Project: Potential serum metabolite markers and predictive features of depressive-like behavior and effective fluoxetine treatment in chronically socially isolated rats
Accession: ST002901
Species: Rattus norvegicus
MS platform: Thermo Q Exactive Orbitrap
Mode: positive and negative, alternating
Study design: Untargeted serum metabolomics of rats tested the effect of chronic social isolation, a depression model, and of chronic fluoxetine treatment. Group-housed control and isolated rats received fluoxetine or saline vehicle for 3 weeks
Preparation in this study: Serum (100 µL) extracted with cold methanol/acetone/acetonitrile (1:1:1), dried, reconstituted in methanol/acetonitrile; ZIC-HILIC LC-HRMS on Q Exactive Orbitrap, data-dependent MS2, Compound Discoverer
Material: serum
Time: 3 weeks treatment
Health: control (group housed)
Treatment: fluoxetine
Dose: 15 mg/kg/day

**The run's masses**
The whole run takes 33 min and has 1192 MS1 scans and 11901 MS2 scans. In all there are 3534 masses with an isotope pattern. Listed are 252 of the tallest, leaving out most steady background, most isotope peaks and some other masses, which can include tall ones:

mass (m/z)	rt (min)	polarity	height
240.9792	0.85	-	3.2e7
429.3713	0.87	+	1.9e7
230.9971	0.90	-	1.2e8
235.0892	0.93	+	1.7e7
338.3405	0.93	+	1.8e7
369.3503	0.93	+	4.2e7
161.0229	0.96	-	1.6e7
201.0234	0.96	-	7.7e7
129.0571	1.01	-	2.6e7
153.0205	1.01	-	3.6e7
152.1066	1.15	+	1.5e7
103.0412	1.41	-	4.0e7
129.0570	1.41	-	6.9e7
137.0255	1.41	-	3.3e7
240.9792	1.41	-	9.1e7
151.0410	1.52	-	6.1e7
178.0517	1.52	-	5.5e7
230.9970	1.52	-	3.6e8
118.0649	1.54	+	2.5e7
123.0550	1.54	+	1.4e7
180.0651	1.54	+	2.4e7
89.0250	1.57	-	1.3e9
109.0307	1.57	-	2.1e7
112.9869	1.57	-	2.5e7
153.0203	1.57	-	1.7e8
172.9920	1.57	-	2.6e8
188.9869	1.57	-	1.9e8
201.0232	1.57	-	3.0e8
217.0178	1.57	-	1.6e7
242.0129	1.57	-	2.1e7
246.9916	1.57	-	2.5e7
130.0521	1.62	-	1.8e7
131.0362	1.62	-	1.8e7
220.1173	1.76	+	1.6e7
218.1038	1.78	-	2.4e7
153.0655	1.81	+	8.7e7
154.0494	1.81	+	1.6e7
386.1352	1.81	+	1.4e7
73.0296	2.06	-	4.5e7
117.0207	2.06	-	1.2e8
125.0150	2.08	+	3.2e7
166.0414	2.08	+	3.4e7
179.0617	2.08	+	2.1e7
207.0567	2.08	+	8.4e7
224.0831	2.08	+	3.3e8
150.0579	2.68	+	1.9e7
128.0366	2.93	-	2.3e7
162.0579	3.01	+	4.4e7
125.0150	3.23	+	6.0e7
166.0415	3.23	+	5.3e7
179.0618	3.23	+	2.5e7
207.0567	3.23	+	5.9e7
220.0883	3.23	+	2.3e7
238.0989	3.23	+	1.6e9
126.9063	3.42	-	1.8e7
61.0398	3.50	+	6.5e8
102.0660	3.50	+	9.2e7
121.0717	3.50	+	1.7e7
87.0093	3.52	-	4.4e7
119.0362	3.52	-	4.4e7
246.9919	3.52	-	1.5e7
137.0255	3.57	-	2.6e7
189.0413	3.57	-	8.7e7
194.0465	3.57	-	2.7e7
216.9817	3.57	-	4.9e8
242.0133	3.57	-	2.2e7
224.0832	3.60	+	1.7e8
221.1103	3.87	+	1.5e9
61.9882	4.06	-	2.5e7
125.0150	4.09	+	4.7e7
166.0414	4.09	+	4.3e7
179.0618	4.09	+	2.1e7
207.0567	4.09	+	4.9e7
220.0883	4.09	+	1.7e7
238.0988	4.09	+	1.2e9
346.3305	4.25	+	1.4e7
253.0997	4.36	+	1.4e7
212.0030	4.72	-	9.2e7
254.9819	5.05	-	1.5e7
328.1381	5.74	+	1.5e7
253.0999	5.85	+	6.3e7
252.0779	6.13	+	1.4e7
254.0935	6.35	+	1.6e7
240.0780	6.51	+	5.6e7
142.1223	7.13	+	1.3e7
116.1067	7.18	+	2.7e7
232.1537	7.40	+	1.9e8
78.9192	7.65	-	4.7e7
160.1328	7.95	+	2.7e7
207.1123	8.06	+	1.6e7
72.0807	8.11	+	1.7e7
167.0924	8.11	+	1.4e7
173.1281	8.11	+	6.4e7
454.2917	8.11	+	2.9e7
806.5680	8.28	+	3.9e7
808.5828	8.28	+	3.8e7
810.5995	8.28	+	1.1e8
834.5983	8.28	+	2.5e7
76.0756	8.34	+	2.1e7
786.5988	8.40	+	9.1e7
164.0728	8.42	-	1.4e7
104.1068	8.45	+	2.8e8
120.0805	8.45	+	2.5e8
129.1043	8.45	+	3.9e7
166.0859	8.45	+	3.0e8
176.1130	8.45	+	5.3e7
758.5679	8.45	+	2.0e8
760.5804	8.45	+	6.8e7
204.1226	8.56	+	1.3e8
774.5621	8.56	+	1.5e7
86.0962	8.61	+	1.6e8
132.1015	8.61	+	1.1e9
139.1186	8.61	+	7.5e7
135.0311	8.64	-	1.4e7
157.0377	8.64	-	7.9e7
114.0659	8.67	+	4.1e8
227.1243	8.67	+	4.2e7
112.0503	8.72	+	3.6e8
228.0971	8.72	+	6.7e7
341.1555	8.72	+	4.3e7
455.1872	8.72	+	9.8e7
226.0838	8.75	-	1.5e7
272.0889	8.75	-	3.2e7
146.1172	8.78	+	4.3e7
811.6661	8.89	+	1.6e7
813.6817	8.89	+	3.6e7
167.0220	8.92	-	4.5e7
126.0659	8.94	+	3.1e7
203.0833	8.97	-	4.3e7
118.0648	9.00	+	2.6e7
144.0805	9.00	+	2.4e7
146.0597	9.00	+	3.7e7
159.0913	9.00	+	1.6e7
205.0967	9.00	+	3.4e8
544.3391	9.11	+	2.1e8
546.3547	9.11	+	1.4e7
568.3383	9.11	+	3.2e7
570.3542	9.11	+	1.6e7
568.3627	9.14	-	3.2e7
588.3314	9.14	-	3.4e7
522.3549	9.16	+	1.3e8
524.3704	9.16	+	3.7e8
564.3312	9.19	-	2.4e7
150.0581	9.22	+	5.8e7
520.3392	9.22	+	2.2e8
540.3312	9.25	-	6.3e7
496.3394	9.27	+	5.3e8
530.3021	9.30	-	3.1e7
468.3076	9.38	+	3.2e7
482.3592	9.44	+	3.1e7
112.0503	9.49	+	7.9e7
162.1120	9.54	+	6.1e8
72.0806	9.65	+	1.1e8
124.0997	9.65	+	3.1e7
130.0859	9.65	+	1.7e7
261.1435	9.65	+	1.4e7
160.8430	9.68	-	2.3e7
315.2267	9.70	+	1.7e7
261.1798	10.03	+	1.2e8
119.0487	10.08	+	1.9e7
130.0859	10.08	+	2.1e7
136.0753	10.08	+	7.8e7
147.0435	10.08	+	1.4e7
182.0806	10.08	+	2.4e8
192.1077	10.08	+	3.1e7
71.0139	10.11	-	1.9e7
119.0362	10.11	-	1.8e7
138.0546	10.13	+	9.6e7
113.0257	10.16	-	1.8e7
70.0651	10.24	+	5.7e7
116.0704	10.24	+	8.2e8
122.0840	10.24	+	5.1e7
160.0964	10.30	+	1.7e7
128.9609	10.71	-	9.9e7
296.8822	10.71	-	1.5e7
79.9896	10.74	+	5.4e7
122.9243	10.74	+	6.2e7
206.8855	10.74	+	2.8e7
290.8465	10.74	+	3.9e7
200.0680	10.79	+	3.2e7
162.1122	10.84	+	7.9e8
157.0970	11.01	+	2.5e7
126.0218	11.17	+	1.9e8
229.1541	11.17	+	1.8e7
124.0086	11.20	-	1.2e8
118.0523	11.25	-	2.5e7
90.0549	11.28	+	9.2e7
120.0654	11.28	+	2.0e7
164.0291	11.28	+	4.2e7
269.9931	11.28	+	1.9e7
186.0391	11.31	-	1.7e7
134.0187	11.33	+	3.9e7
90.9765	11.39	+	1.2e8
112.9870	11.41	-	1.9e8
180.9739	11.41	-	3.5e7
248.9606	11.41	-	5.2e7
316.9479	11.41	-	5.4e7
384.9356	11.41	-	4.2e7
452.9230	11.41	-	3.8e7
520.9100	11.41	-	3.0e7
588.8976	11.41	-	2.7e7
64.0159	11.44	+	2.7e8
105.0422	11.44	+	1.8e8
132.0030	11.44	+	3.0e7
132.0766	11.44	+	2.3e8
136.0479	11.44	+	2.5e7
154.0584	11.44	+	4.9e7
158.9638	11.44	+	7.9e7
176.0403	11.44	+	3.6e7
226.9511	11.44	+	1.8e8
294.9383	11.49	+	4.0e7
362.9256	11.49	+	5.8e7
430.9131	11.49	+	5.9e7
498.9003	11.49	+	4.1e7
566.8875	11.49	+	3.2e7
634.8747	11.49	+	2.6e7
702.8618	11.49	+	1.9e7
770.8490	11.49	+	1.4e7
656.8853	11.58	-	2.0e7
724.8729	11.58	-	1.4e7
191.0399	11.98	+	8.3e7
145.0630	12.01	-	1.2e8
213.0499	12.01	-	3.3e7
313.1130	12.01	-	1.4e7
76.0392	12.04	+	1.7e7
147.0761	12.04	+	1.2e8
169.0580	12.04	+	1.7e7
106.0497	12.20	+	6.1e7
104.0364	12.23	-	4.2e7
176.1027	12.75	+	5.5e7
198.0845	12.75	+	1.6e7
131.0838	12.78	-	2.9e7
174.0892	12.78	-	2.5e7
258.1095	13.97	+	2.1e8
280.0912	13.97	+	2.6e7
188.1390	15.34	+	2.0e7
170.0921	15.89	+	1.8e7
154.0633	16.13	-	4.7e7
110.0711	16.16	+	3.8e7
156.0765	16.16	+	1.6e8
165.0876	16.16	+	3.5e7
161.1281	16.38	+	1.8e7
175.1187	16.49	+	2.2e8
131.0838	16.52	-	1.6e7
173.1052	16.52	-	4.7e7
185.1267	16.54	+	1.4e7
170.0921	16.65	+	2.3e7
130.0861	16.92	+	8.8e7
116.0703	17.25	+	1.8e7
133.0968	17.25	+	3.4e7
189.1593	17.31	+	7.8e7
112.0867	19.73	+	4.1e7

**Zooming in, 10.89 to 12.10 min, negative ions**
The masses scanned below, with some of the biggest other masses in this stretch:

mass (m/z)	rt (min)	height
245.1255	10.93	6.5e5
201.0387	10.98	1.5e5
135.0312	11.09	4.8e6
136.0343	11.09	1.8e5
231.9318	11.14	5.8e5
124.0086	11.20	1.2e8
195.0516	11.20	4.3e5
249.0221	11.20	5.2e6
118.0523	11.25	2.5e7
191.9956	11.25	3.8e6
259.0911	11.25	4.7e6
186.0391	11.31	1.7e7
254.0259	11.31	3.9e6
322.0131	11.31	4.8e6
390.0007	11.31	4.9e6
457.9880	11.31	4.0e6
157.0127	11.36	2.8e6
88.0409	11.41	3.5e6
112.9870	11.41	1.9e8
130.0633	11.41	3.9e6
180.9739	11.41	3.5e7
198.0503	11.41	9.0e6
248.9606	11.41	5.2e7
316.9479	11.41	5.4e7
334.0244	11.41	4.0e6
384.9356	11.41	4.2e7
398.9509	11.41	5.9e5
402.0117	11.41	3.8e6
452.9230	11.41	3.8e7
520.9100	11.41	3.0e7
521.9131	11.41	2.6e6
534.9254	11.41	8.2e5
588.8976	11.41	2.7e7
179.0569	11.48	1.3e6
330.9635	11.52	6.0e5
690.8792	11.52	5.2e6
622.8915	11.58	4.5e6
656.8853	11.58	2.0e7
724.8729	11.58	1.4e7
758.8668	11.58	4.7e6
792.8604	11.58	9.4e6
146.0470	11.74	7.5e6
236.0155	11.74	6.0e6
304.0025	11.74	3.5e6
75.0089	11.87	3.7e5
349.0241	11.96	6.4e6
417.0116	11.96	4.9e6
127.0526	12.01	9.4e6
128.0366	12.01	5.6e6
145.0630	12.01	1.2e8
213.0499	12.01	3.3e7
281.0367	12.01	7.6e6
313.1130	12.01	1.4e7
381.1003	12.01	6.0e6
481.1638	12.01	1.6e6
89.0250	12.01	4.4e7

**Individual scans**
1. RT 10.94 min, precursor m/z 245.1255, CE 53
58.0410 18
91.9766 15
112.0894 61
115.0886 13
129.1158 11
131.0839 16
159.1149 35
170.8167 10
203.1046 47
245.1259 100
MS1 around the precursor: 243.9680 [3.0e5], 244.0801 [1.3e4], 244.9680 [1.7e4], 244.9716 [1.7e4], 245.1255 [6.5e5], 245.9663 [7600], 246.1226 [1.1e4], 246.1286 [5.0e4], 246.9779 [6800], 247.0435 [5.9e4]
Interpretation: Likely formula C9H18N4O4 ([M-H]-, ion C9H17N4O4-). (p = 0.93).
Annotated peaks:
- m/z 115.0886 C5H11N2O- (C4H6N2O3 lost)
- m/z 129.1158 C5H13N4- (C4H4O4 lost)
- m/z 131.0839 C5H11N2O2- (C4H6N2O2 lost)
- m/z 159.1149 C7H15N2O2- (C2H2N2O2 lost)
- m/z 203.1046 C8H15N2O4- (CH2N2 lost)
- m/z 245.1259 precursor
Structure candidates for C9H18N4O4 [M-H]-, most likely first:
- 0.25 Octopine, CC(NC(CCCNC(=N)N)C(=O)O)C(=O)O
- 0.14 CC(O)C(=O)NC(CCCNC(=N)N)C(=O)O (in silico)
- 0.07 5-carbamimidamido-2-(2-carboxyethylamino)pentanoic acid, N=C(N)NCCCC(NCCC(=O)O)C(=O)O
- 0.54 not listed

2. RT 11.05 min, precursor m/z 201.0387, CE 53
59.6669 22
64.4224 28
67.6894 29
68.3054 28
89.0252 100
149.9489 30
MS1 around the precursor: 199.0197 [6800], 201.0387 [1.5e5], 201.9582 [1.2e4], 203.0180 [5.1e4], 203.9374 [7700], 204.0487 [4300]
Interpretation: Ion formula probably C7H6N4NaO2-. Another ion of the same compound would help confirm this. Much of the strong signal is not assigned to this ion.

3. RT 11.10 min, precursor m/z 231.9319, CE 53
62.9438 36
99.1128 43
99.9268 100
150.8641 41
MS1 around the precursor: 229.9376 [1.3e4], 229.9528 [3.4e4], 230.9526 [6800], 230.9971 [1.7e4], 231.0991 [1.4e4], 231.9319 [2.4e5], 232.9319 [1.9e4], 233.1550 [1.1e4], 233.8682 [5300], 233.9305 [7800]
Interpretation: Reads as inorganic or metal-containing ion. (p = 0.65)

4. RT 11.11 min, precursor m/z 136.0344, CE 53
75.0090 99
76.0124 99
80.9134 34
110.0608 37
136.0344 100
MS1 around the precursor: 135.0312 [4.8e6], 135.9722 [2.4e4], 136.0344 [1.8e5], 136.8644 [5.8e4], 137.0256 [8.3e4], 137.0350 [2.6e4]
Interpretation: Ion formula probably C5H3N4O-. The selected precursor is its M+1 isotope peak.

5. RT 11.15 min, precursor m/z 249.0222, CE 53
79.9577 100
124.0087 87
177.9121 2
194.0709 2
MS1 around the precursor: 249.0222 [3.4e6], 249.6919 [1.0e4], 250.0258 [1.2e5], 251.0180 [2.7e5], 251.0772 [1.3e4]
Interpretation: Ion formula probably C12H9O4S-. (p = 0.82)

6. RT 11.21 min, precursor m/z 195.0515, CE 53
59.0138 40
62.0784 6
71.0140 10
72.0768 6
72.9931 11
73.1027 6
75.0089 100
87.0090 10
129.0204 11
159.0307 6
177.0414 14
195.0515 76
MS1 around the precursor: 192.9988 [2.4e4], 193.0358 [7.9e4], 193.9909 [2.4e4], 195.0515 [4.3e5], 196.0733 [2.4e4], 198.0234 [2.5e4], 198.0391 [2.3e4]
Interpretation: Composition C6H11O7-; not identified further. (p = 0.92).
Annotated peaks:
- m/z 59.0138 C2H3O2- (C4H8O5 lost)
- m/z 71.0140 C3H3O2- (C3H8O5 lost)
- m/z 72.9931 C2HO3- (C4H10O4 lost)
- m/z 75.0089 C2H3O3- (C4H8O4 lost)
- m/z 87.0090 C3H3O3- (C3H8O4 lost)
- m/z 129.0204 C5H5O4-
- m/z 159.0307 C6H7O5- (2 H2O lost)
- m/z 177.0414 C6H9O6- (H2O lost)
- m/z 195.0515 precursor

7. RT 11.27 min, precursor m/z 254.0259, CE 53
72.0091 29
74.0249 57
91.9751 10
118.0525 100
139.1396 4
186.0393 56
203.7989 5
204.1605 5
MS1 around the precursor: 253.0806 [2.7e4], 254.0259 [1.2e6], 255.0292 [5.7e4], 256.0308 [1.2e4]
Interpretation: No formula scored well. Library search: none.

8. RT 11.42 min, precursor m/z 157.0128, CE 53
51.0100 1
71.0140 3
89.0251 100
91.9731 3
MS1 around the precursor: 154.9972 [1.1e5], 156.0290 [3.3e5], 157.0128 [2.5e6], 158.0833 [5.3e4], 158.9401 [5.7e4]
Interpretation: Ion formula probably C5H2N4NaO-. Another ion of the same compound would help confirm this. Much of the strong signal is not assigned to this ion.

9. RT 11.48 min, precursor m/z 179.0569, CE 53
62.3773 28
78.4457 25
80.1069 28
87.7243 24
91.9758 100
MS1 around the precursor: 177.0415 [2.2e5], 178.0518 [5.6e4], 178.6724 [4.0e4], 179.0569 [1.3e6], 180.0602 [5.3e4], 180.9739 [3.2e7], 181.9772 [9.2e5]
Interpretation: Ion formula probably C7H7N4O2-. A better scan would help confirm this. Much of the strong signal is not assigned to this ion.

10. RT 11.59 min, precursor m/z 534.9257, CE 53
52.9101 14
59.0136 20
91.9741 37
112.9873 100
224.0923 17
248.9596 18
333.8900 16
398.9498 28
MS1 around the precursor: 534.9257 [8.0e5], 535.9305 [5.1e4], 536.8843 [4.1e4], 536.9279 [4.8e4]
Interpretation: Reads as inorganic or metal-containing ion. (p = 0.80)

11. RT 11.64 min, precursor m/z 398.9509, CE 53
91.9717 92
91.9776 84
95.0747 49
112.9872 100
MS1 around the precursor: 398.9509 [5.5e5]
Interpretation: Reads as inorganic or metal-containing ion. (p = 0.65)

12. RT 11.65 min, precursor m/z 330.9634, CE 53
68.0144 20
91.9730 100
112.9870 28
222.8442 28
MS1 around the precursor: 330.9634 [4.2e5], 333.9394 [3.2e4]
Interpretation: Reads as inorganic or metal-containing ion. (p = 0.65)

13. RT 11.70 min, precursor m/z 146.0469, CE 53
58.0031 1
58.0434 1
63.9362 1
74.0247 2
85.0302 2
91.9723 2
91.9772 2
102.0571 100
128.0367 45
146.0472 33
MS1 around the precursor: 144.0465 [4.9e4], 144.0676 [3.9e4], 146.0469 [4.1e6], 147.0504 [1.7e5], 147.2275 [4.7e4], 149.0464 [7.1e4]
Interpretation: Mass differences fit H2O to 128.0367, CO2 to 102.0571. No formula scored well. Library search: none.

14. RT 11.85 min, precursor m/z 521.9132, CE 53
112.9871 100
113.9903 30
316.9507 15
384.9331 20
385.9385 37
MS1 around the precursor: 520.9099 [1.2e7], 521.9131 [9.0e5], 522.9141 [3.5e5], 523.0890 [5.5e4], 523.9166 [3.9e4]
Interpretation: Reads as inorganic or metal-containing ion. (p = 0.80)

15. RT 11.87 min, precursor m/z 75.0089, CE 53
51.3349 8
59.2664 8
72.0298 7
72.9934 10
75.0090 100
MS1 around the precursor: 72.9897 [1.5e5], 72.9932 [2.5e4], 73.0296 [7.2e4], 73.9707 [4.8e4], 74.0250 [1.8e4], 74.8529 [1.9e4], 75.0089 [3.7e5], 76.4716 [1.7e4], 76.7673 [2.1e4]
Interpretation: Composition C2H3O3-; not identified further. A better scan would help confirm this.

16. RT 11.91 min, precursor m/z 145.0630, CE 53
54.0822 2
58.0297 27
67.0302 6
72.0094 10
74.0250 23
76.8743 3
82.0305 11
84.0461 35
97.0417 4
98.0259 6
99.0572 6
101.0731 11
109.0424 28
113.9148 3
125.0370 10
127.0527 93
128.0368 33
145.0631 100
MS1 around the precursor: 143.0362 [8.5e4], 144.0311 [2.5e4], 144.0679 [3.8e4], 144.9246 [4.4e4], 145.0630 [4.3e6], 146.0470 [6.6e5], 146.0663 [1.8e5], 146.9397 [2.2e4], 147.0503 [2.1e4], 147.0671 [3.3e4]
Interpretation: Composition C5H9N2O3-; not identified further.

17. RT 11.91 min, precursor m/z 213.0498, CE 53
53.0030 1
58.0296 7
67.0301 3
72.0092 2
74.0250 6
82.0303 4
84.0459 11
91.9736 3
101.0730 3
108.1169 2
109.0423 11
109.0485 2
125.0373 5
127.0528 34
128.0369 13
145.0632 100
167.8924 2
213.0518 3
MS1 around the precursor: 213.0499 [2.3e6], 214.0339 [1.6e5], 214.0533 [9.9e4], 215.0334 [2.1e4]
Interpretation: Comes out with scan 16, and together they fit one molecule, C5H10N2O3, as [M-H]- there and [M-H+HCOONa]- here. Without that clue: No formula scored well. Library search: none.

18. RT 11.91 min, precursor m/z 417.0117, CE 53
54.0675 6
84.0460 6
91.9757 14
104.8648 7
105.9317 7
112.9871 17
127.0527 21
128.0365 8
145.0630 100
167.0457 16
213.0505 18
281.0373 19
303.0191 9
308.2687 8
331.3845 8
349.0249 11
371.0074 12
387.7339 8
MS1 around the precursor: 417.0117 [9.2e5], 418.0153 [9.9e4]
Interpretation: Mass differences fit CH2O2 to 371.0074. No formula scored well. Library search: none.

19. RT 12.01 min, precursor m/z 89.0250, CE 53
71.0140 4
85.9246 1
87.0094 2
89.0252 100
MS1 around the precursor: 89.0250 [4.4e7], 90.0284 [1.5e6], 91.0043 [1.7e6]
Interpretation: Likely formula C3H6O3 ([M-H]-, ion C3H5O3-). (p = 0.90).
Annotated peaks:
- m/z 71.0140 C3H3O2- (H2O lost)
- m/z 89.0252 precursor

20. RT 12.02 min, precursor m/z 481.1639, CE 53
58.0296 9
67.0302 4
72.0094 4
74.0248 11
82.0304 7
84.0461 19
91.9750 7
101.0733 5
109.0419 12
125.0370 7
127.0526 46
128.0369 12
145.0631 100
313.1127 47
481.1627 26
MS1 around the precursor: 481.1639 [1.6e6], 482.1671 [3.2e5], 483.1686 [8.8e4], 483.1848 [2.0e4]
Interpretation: Likely magnesium adduct ion: MgC15H29N4O12-. (p = 0.55)

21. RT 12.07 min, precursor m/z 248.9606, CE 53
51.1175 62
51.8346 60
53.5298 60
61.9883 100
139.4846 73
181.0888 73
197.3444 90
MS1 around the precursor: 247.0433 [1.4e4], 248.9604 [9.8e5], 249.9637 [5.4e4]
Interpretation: Reads as inorganic or metal-containing ion. A better scan would help confirm this. (p = 0.78)

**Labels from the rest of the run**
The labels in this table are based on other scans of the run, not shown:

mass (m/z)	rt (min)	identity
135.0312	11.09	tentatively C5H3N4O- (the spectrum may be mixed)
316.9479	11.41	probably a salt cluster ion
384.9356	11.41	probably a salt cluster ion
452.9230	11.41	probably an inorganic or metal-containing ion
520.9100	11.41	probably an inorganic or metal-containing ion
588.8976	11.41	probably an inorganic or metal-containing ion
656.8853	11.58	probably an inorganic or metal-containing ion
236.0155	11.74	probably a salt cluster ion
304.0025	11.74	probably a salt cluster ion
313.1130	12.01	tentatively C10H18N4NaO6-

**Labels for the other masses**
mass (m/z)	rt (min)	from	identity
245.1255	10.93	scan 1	probably C9H18N4O4 [M-H]-
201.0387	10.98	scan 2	tentatively C7H6N4NaO2- (the spectrum may be mixed)
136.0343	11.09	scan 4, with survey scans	probably an isotope peak of 135.0312
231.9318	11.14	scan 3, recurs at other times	probably an inorganic or metal-containing ion (perhaps background, or a peak's tail)
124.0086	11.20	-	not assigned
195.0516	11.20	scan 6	C6H11O7-
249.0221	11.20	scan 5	tentatively C12H9O4S-
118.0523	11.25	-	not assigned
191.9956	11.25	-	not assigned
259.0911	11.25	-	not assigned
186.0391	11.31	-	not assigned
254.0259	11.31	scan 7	not assigned
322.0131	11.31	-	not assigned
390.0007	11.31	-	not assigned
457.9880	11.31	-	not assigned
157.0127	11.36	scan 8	tentatively C5H2N4NaO- (the spectrum may be mixed)
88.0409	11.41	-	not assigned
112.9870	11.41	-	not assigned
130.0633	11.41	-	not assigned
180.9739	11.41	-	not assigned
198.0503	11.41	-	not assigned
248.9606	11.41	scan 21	probably an inorganic or metal-containing ion
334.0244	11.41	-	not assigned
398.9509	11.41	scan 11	probably an inorganic or metal-containing ion
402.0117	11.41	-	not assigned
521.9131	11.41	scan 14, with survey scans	probably an isotope peak of 520.9100
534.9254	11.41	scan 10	probably an inorganic or metal-containing ion
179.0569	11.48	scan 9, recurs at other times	tentatively C7H7N4O2- (the spectrum may be mixed) (perhaps background, or a peak's tail)
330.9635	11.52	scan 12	probably an inorganic or metal-containing ion
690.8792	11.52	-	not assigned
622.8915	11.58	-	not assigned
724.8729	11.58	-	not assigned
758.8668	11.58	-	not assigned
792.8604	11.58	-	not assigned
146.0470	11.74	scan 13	not assigned
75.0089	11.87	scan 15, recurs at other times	probably C2H3O3- (perhaps background, or a peak's tail)
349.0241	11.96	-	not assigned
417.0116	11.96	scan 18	not assigned
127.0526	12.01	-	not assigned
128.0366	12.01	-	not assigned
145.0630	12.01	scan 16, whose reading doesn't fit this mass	not assigned
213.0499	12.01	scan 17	not assigned
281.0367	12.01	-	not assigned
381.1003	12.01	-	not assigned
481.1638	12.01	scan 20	probably a magnesium adduct ion
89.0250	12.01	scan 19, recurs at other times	probably C3H6O3 [M-H]- (perhaps background, or a peak's tail)